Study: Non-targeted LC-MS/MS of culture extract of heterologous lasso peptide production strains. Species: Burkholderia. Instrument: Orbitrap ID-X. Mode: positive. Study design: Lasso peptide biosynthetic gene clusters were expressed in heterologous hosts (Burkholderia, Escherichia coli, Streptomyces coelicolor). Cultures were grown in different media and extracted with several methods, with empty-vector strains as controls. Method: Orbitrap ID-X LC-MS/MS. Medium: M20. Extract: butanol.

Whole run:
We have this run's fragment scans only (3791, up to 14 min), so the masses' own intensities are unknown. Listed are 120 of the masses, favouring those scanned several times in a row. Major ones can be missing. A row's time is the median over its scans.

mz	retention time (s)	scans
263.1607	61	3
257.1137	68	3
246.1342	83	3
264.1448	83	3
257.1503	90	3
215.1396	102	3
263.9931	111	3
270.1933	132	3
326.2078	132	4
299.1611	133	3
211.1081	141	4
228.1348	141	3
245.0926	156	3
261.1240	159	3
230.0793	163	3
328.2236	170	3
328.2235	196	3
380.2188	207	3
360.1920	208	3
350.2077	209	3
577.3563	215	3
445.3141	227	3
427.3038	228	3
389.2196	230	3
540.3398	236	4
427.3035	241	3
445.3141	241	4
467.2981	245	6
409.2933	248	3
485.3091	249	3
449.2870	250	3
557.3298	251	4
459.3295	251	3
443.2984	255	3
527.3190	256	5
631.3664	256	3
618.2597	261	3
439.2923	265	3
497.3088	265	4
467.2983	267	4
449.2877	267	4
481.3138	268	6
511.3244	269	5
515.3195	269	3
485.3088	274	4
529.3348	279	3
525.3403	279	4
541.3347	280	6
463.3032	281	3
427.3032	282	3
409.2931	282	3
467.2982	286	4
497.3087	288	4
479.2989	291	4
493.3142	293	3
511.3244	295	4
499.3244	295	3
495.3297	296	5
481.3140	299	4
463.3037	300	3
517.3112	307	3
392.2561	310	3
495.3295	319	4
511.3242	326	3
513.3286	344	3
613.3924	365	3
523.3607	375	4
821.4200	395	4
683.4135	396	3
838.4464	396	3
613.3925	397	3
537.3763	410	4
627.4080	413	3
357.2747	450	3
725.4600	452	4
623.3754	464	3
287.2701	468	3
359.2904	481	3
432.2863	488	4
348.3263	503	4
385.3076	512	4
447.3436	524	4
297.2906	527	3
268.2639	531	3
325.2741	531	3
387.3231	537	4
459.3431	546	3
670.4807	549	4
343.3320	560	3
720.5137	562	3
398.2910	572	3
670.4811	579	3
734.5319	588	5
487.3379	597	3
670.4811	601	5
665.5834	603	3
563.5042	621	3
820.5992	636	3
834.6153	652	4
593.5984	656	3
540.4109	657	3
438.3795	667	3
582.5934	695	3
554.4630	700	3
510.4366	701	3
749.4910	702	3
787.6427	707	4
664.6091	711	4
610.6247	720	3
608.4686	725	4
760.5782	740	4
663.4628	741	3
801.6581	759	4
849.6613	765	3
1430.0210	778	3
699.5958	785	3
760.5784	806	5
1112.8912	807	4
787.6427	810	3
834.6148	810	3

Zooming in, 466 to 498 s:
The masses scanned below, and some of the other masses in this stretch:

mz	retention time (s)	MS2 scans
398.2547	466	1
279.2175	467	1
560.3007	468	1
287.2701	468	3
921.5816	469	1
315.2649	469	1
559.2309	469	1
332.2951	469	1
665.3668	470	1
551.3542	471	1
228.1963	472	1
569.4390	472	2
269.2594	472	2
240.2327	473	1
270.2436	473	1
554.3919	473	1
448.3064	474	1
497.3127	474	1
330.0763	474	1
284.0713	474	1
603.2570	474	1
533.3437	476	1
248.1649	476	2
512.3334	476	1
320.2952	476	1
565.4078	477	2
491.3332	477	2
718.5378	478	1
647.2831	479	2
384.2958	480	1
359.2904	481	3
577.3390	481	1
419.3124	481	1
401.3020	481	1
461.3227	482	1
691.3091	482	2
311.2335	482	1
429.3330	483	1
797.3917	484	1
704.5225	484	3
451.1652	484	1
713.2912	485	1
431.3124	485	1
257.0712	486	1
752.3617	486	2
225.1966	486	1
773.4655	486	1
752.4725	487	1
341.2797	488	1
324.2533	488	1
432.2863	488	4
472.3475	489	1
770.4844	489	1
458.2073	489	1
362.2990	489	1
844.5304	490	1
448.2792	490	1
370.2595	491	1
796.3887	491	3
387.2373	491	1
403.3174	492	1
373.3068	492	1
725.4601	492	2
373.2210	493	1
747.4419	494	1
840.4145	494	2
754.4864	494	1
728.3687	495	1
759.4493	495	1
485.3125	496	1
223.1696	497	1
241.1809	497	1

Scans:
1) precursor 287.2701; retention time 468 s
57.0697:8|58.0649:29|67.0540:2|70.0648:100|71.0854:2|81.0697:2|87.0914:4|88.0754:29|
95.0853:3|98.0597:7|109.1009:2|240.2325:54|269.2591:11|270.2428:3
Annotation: C16H35N2O2+; most likely C16H34N2O2 as [M+H]+. No structure assigned. (p = 0.99).
Peaks: m/z 57.0697 C4H9+; m/z 58.0649 C3H8N+; m/z 70.0648 C4H8N+; m/z 88.0754 C4H10NO+; m/z 98.0597 C5H8NO+; m/z 240.2325 C15H30NO+ loss of CH5NO; m/z 269.2591 C16H33N2O+ loss of H2O

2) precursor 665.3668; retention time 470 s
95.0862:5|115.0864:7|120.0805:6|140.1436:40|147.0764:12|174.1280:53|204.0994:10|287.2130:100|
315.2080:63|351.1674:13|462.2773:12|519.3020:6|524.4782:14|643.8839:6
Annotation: Fragments with one fitting formula: 174.1280 C12H16N+, 147.0764 C5H11N2O3+, 140.1436 C9H18N+, 120.0805 C8H10N+, 115.0864 C5H11N2O+.

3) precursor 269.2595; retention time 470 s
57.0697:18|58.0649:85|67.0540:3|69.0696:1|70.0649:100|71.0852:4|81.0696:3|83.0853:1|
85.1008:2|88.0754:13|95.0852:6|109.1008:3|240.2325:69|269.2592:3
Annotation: Appears at about the same time as scan 1, and together they fit one molecule, C16H34N2O2, as [M+H]+ there and [M+H-H2O]+ here. The ion is then C16H33N2O+.
Peaks: m/z 57.0697 C4H9+; m/z 58.0649 C3H8N+; m/z 70.0649 C4H8N+; m/z 88.0754 C4H10NO+; m/z 95.0852 C7H11+; m/z 240.2325 C15H30NO+ loss of CH3N; m/z 269.2592 C16H33N2O+ (precursor)

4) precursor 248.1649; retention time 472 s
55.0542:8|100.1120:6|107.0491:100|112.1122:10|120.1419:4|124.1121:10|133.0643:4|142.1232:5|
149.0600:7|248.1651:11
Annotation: C15H22NO2+; most likely C15H21NO2 as [M+H]+. No structure assigned. (p = 0.81).
Peaks: m/z 55.0542 C4H7+; m/z 100.1120 C6H14N+; m/z 107.0491 C7H7O+; m/z 112.1122 C7H14N+; m/z 124.1121 C8H14N+; m/z 133.0643 C9H9O+; m/z 142.1232 C8H16NO+; m/z 149.0600 C9H9O2+ loss of C6H13N; m/z 248.1651 C15H22NO2+ (precursor)

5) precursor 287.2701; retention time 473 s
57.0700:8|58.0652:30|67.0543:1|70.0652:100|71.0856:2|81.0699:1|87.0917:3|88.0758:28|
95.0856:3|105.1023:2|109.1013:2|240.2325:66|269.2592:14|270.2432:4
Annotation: C16H35N2O2+; most likely C16H34N2O2 as [M+H]+. No structure assigned. (p = 0.99).
Peaks: m/z 57.0700 C4H9+; m/z 58.0652 C3H8N+; m/z 70.0652 C4H8N+; m/z 88.0758 C4H10NO+; m/z 240.2325 C15H30NO+ loss of CH5NO; m/z 269.2592 C16H33N2O+ loss of H2O; m/z 270.2432 C16H32NO2+ loss of NH3

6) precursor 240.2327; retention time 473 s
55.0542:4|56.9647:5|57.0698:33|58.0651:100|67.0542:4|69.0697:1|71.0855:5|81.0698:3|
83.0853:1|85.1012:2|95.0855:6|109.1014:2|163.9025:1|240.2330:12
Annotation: The ion is C15H30NO+. (p = 1.00).
Peaks: m/z 55.0542 C4H7+; m/z 57.0698 C4H9+; m/z 58.0651 C3H8N+; m/z 71.0855 C5H11+; m/z 95.0855 C7H11+; m/z 240.2330 C15H30NO+ (precursor)

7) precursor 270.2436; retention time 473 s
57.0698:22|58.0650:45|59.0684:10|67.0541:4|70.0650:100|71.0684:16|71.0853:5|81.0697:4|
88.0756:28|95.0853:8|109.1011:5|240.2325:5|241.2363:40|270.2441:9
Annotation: Appears at about the same time as scan 1, and the two masses fit one molecule, C16H34N2O2, as [M+H]+ there and [M+H-NH3]+ here. The ion is then C16H32NO2+.
Peaks: m/z 57.0698 C4H9+; m/z 58.0650 C3H8N+; m/z 70.0650 C4H8N+; m/z 71.0853 C5H11+; m/z 81.0697 C6H9+; m/z 88.0756 C4H10NO+; m/z 95.0853 C7H11+; m/z 109.1011 C8H13+; m/z 240.2325 C15H30NO+ loss of CH2O; m/z 270.2441 C16H32NO2+ (precursor)

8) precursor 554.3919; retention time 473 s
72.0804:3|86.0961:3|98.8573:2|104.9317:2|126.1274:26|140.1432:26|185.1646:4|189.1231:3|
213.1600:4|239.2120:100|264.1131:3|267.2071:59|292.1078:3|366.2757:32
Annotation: Fragments with one fitting formula: 140.1432 C9H18N+, 126.1274 C8H16N+.

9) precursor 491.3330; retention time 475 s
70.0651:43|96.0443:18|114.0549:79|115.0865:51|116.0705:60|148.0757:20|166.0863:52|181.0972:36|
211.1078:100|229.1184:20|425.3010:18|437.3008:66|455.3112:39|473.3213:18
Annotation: C24H47N2O8+; most likely C24H46N2O8 as [M+H]+. No structure assigned. (p = 0.94).
Peaks: m/z 70.0651 C4H8N+; m/z 96.0443 C5H6NO+; m/z 114.0549 C5H8NO2+; m/z 115.0865 C5H11N2O+; m/z 116.0705 C5H10NO2+; m/z 148.0757 C9H10NO+; m/z 166.0863 C9H12NO2+; m/z 181.0972 C9H13N2O2+; m/z 211.1078 C10H15N2O3+; m/z 229.1184 C10H17N2O4+; m/z 425.3010 C23H41N2O5+; m/z 437.3008 C24H41N2O5+ loss of 3 H2O; m/z 455.3112 C24H43N2O6+ loss of 2 H2O; m/z 473.3213 C24H45N2O7+ loss of H2O

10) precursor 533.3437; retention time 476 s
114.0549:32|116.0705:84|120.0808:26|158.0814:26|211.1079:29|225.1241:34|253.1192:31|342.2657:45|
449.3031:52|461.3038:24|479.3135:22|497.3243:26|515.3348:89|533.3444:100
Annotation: Fragments with one fitting formula: 158.0814 C7H12NO3+, 120.0808 C8H10N+, 116.0705 C5H10NO2+, 114.0549 C5H8NO2+. Commonly read as 120.0808 (phenylalanine immonium), though other structures fit.

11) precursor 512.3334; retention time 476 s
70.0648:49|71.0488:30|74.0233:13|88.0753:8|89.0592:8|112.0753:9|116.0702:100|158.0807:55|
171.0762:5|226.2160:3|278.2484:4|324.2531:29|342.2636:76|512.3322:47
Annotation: Tentative formulas, best first: C26H46N3O7+, score 0.32. Fragments with one fitting formula: 171.0762 C7H11N2O3+, 116.0702 C5H10NO2+, 89.0592 C4H9O2+, 88.0753 C4H10NO+, 74.0233 C2H4NO2+, 70.0648 C4H8N+. Commonly read as 70.0648 (proline immonium), though other structures fit.

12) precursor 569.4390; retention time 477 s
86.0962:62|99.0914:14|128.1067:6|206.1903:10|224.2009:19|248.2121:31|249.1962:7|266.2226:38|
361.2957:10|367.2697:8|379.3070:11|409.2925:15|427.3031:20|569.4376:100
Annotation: Tentative formulas, best first: C29H57N6O5+, score 0.34. Fragments with one fitting formula: 99.0914 C5H11N2+, 86.0962 C5H12N+. Commonly read as 86.0962 (leucine or isoleucine immonium), though other structures fit.

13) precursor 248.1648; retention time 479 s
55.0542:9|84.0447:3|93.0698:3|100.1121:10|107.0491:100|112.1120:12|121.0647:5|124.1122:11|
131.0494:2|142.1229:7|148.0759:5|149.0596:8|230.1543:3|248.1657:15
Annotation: C15H22NO2+; most likely C15H21NO2 as [M+H]+. No structure assigned. (p = 0.80).
Peaks: m/z 55.0542 C4H7+; m/z 100.1121 C6H14N+; m/z 107.0491 C7H7O+; m/z 112.1120 C7H14N+; m/z 121.0647 C8H9O+; m/z 124.1122 C8H14N+; m/z 142.1229 C8H16NO+; m/z 148.0759 C9H10NO+; m/z 149.0596 C9H9O2+ loss of C6H13N; m/z 248.1657 C15H22NO2+ (precursor)

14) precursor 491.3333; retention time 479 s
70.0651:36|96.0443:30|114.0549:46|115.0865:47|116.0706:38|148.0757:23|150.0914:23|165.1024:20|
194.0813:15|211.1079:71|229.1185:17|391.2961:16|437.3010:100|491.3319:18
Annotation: C24H47N2O8+; most likely C24H46N2O8 as [M+H]+. No structure assigned. (p = 0.94).
Peaks: m/z 70.0651 C4H8N+; m/z 96.0443 C5H6NO+; m/z 114.0549 C5H8NO2+; m/z 115.0865 C5H11N2O+; m/z 116.0706 C5H10NO2+; m/z 148.0757 C9H10NO+; m/z 150.0914 C9H12NO+; m/z 165.1024 C9H13N2O+; m/z 194.0813 C10H12NO3+; m/z 211.1079 C10H15N2O3+; m/z 229.1185 C10H17N2O4+; m/z 391.2961 C23H39N2O3+; m/z 437.3010 C24H41N2O5+ loss of 3 H2O; m/z 491.3319 C24H47N2O8+ (precursor)

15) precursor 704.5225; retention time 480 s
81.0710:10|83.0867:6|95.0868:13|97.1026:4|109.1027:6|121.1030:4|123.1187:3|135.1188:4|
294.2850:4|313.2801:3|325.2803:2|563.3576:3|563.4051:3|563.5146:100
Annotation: The ion is C38H75NO8P+. (p = 0.91).
Peaks: m/z 563.5146 C33H72O4P+

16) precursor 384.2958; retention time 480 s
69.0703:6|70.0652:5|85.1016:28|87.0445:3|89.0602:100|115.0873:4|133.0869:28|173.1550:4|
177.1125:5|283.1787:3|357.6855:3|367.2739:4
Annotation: C18H42NO7+; most likely C18H38O7 as [M+NH4]+. No structure assigned. (p = 0.98). Class: Organooxygen compounds.
Peaks: m/z 69.0703 C5H9+; m/z 85.1016 C6H13+; m/z 89.0602 C4H9O2+; m/z 133.0869 C6H13O3+; m/z 177.1125 C8H17O4+
Possible structures for C18H38O7 [M+NH4]+ (probability): 0.16 CCCCCCOCCOCCOCCOCCOCCOCCO; 0.10 CCC(C)CCOCCOCCOCCOCCOCCOCCO; 0.04 CC(C)CCCOCCOCCOCCOCCOCCOCCO (in silico); 0.70 other

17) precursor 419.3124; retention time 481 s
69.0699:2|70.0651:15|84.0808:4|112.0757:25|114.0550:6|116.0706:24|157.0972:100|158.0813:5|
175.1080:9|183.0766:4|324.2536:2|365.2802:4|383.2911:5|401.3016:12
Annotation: Best ion formula, uncertain: C21H43N2O6+. (p = 0.58).
Peaks: m/z 70.0651 C4H8N+; m/z 84.0808 C5H10N+; m/z 112.0757 C6H10NO+; m/z 114.0550 C5H8NO2+; m/z 116.0706 C5H10NO2+; m/z 157.0972 C7H13N2O2+; m/z 158.0813 C7H12NO3+; m/z 175.1080 C7H15N2O3+; m/z 383.2911 C21H39N2O4+ loss of 2 H2O; m/z 401.3016 C21H41N2O5+ loss of H2O

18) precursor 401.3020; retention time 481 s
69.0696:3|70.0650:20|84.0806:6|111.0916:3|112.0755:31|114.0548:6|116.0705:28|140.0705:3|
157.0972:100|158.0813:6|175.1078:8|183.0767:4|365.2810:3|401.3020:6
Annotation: C21H41N2O5+; most likely C21H40N2O5 as [M+H]+. No structure assigned. (p = 0.86).
Peaks: m/z 70.0650 C4H8N+; m/z 84.0806 C5H10N+; m/z 112.0755 C6H10NO+; m/z 114.0548 C5H8NO2+; m/z 116.0705 C5H10NO2+; m/z 157.0972 C7H13N2O2+; m/z 158.0813 C7H12NO3+; m/z 175.1078 C7H15N2O3+; m/z 401.3020 C21H41N2O5+ (precursor)

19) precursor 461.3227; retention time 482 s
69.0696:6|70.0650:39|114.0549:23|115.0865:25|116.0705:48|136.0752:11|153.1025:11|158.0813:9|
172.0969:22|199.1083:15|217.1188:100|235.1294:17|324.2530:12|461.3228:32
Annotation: C23H45N2O7+; most likely C23H44N2O7 as [M+H]+. No structure assigned. (p = 0.97).
Peaks: m/z 69.0696 C5H9+; m/z 70.0650 C4H8N+; m/z 114.0549 C5H8NO2+; m/z 115.0865 C5H11N2O+; m/z 116.0705 C5H10NO2+; m/z 136.0752 C8H10NO+; m/z 153.1025 C8H13N2O+; m/z 158.0813 C7H12NO3+; m/z 172.0969 C8H14NO3+; m/z 199.1083 C9H15N2O3+; m/z 217.1188 C9H17N2O4+; m/z 235.1294 C9H19N2O5+; m/z 324.2530 C19H34NO3+; m/z 461.3228 C23H45N2O7+ (precursor)

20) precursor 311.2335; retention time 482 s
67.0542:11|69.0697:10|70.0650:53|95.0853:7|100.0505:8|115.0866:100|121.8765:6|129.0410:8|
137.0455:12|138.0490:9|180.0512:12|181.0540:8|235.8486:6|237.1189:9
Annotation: C17H31N2O3+; most likely C17H30N2O3 as [M+H]+. No structure assigned. (p = 0.85). Class: Carboxylic acids and derivatives.
Peaks: m/z 67.0542 C5H7+; m/z 69.0697 C5H9+; m/z 70.0650 C4H8N+; m/z 95.0853 C7H11+; m/z 115.0866 C5H11N2O+

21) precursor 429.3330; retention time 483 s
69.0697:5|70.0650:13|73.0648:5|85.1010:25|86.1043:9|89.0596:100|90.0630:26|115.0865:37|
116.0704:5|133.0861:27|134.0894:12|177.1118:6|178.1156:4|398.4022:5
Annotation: Tentative formulas, best first: C23H45N2O5+, score 0.81. If right, neutral C23H44N2O5, [M+H]+. Assuming C23H45N2O5+: fragments: 116.0704 C5H10NO2+, 115.0865 C5H11N2O+, 85.1010 C6H13+, 73.0648 C4H9O+, 70.0650 C4H8N+, 69.0697 C5H9+.

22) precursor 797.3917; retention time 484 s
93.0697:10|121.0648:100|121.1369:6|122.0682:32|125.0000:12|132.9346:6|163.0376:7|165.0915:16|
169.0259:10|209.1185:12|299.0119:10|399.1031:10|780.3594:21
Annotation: Fragments with one fitting formula: 165.0915 C10H13O2+, 121.0648 C8H9O+, 93.0697 C7H9+.

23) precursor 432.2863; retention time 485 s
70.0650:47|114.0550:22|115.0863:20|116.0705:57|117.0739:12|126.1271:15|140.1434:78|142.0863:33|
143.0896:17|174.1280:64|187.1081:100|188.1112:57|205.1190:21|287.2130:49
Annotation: Best ion formula, uncertain: C24H38N3O4+. (p = 0.58).
Peaks: m/z 70.0650 C4H8N+; m/z 114.0550 C5H8NO2+; m/z 115.0863 C5H11N2O+; m/z 116.0705 C5H10NO2+; m/z 126.1271 C8H16N+; m/z 140.1434 C9H18N+; m/z 142.0863 C7H12NO2+; m/z 174.1280 C12H16N+; m/z 187.1081 C8H15N2O3+; m/z 205.1190 C8H17N2O4+; m/z 287.2130 C18H27N2O+

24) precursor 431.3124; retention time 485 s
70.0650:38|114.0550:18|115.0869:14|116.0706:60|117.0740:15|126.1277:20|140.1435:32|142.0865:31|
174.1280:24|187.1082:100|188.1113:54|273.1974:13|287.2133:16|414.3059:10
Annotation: Best ion formula, uncertain: C22H43N2O6+. (p = 0.58).
Peaks: m/z 70.0650 C4H8N+; m/z 114.0550 C5H8NO2+; m/z 115.0869 C5H11N2O+; m/z 116.0706 C5H10NO2+; m/z 126.1277 C8H16N+; m/z 140.1435 C9H18N+; m/z 142.0865 C7H12NO2+; m/z 174.1280 C12H16N+; m/z 187.1082 C8H15N2O3+

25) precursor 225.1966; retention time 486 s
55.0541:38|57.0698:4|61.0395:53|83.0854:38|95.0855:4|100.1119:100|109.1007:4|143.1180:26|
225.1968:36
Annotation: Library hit: Dicyclohexylurea; C13H24N2O; [M+H]+; O=C(NC1CCCCC1)NC1CCCCC1.
Peaks: m/z 55.0541 C4H7+; m/z 83.0854 C6H11+ from *C1CCCCC1; m/z 100.1119 C6H14N+ from *NC1CCCCC1; m/z 143.1180 C7H15N2O+ from *NC(=O)NC1CCCCC1; m/z 225.1968 C13H25N2O+ (precursor)

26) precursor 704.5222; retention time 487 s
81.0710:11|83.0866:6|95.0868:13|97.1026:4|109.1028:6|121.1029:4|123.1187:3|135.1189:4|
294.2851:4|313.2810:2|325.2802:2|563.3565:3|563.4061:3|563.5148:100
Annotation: The ion is C38H75NO8P+. (p = 0.91). Class: Glycerophospholipids.
Peaks: m/z 563.5148 C33H72O4P+

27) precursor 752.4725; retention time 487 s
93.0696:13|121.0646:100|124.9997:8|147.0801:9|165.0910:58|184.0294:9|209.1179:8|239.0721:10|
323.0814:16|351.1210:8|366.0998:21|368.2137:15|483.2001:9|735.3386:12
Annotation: Fragments with one fitting formula: 121.0646 C8H9O+, 93.0696 C7H9+.

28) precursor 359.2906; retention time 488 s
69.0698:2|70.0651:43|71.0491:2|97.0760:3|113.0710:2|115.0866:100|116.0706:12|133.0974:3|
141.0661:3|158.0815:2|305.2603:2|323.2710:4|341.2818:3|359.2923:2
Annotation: The ion is C19H39N2O4+. (p = 1.00).
Peaks: m/z 70.0651 C4H8N+; m/z 115.0866 C5H11N2O+; m/z 116.0706 C5H10NO2+; m/z 359.2923 C19H39N2O4+ (precursor)

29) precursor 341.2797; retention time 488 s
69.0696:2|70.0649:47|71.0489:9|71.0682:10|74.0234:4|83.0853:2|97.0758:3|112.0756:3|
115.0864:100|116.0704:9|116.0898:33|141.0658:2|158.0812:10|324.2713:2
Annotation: The ion is C19H37N2O3+. (p = 0.99).
Peaks: m/z 70.0649 C4H8N+; m/z 71.0489 C4H7O+; m/z 115.0864 C5H11N2O+; m/z 116.0704 C5H10NO2+; m/z 158.0812 C7H12NO3+

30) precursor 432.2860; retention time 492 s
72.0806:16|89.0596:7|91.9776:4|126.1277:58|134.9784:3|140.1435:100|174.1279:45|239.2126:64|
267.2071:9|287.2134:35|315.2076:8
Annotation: Best ion formula, uncertain: C24H38N3O4+. (p = 0.58).
Peaks: m/z 72.0806 C4H10N+; m/z 126.1277 C8H16N+; m/z 140.1435 C9H18N+; m/z 174.1279 C12H16N+; m/z 239.2126 C14H27N2O+; m/z 267.2071 C15H27N2O2+; m/z 315.2076 C19H27N2O2+

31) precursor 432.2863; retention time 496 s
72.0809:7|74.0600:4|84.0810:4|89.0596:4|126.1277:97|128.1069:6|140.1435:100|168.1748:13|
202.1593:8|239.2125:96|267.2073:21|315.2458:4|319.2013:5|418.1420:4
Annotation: C24H38N3O4+; most likely C24H37N3O4 as [M+H]+. No structure assigned. (p = 0.70). Class: Carboxylic acids and derivatives.
Peaks: m/z 72.0809 C4H10N+; m/z 74.0600 C3H8NO+; m/z 84.0810 C5H10N+; m/z 126.1277 C8H16N+; m/z 128.1069 C7H14NO+; m/z 140.1435 C9H18N+; m/z 168.1748 C11H22N+; m/z 202.1593 C14H20N+; m/z 239.2125 C14H27N2O+; m/z 267.2073 C15H27N2O2+; m/z 319.2013 C18H27N2O3+
Possible structures for C24H37N3O4 [M+H]+ (probability): 0.11 CC(C)CC1NC(C(C)C)N(C(C(=O)NC(Cc2ccccc2)C(=O)O)C(C)C)C1=O (in silico); 0.89 other

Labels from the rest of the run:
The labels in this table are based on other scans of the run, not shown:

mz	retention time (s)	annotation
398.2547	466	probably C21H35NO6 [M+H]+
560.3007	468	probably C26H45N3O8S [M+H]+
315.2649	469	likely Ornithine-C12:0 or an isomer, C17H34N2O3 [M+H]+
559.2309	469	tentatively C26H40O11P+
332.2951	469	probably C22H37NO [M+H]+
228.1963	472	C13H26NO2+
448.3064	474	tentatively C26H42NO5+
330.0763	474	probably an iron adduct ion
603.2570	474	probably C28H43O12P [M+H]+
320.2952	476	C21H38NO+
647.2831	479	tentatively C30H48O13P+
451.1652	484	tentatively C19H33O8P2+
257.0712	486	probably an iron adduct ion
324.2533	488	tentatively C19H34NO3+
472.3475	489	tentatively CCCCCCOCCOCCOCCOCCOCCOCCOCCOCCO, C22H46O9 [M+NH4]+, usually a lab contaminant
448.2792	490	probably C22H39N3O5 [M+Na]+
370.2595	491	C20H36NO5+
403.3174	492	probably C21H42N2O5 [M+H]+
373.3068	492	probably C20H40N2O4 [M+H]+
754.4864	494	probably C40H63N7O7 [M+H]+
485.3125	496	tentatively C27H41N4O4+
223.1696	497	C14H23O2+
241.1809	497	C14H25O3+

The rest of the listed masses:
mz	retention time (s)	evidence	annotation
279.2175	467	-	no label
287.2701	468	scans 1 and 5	probably C16H34N2O2 [M+H]+
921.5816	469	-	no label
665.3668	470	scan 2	no label
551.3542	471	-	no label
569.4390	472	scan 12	no label
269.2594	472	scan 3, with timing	probably [M+H-H2O]+ of the molecule that gives 287.2701 (C16H34N2O2)
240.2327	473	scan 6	C15H30NO+
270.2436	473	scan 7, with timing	probably [M+H-NH3]+ of the molecule that gives 287.2701 (C16H34N2O2)
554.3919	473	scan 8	no label
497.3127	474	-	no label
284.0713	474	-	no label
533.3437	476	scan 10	no label
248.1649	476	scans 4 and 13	probably C15H21NO2 [M+H]+
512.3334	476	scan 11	no label
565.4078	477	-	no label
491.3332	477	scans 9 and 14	probably C24H46N2O8 [M+H]+
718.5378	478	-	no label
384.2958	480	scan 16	probably C18H38O7 [M+NH4]+
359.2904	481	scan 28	C19H39N2O4+
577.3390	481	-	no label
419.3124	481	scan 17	tentatively C21H43N2O6+
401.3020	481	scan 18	probably C21H40N2O5 [M+H]+
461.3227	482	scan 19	probably C23H44N2O7 [M+H]+
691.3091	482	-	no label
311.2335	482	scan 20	probably C17H30N2O3 [M+H]+
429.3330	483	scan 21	no label
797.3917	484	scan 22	no label
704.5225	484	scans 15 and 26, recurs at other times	C38H75NO8P+ (perhaps background, or a peak's tail)
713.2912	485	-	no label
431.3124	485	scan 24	tentatively C22H43N2O6+
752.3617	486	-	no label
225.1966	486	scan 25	putatively Dicyclohexylurea, C13H24N2O [M+H]+, usually a lab contaminant
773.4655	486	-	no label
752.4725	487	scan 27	no label
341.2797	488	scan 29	C19H37N2O3+
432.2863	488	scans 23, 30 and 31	probably C24H37N3O4 [M+H]+
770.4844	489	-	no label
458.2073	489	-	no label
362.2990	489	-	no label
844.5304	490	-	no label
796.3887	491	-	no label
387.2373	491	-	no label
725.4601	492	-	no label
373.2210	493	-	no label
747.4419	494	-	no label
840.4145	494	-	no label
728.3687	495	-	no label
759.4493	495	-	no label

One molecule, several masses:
- At 468 s, 3 masses probably come from one molecule, C16H34N2O2: 287.2701 [M+H]+, 269.2594 [M+H-H2O]+ and 270.2436 [M+H-NH3]+.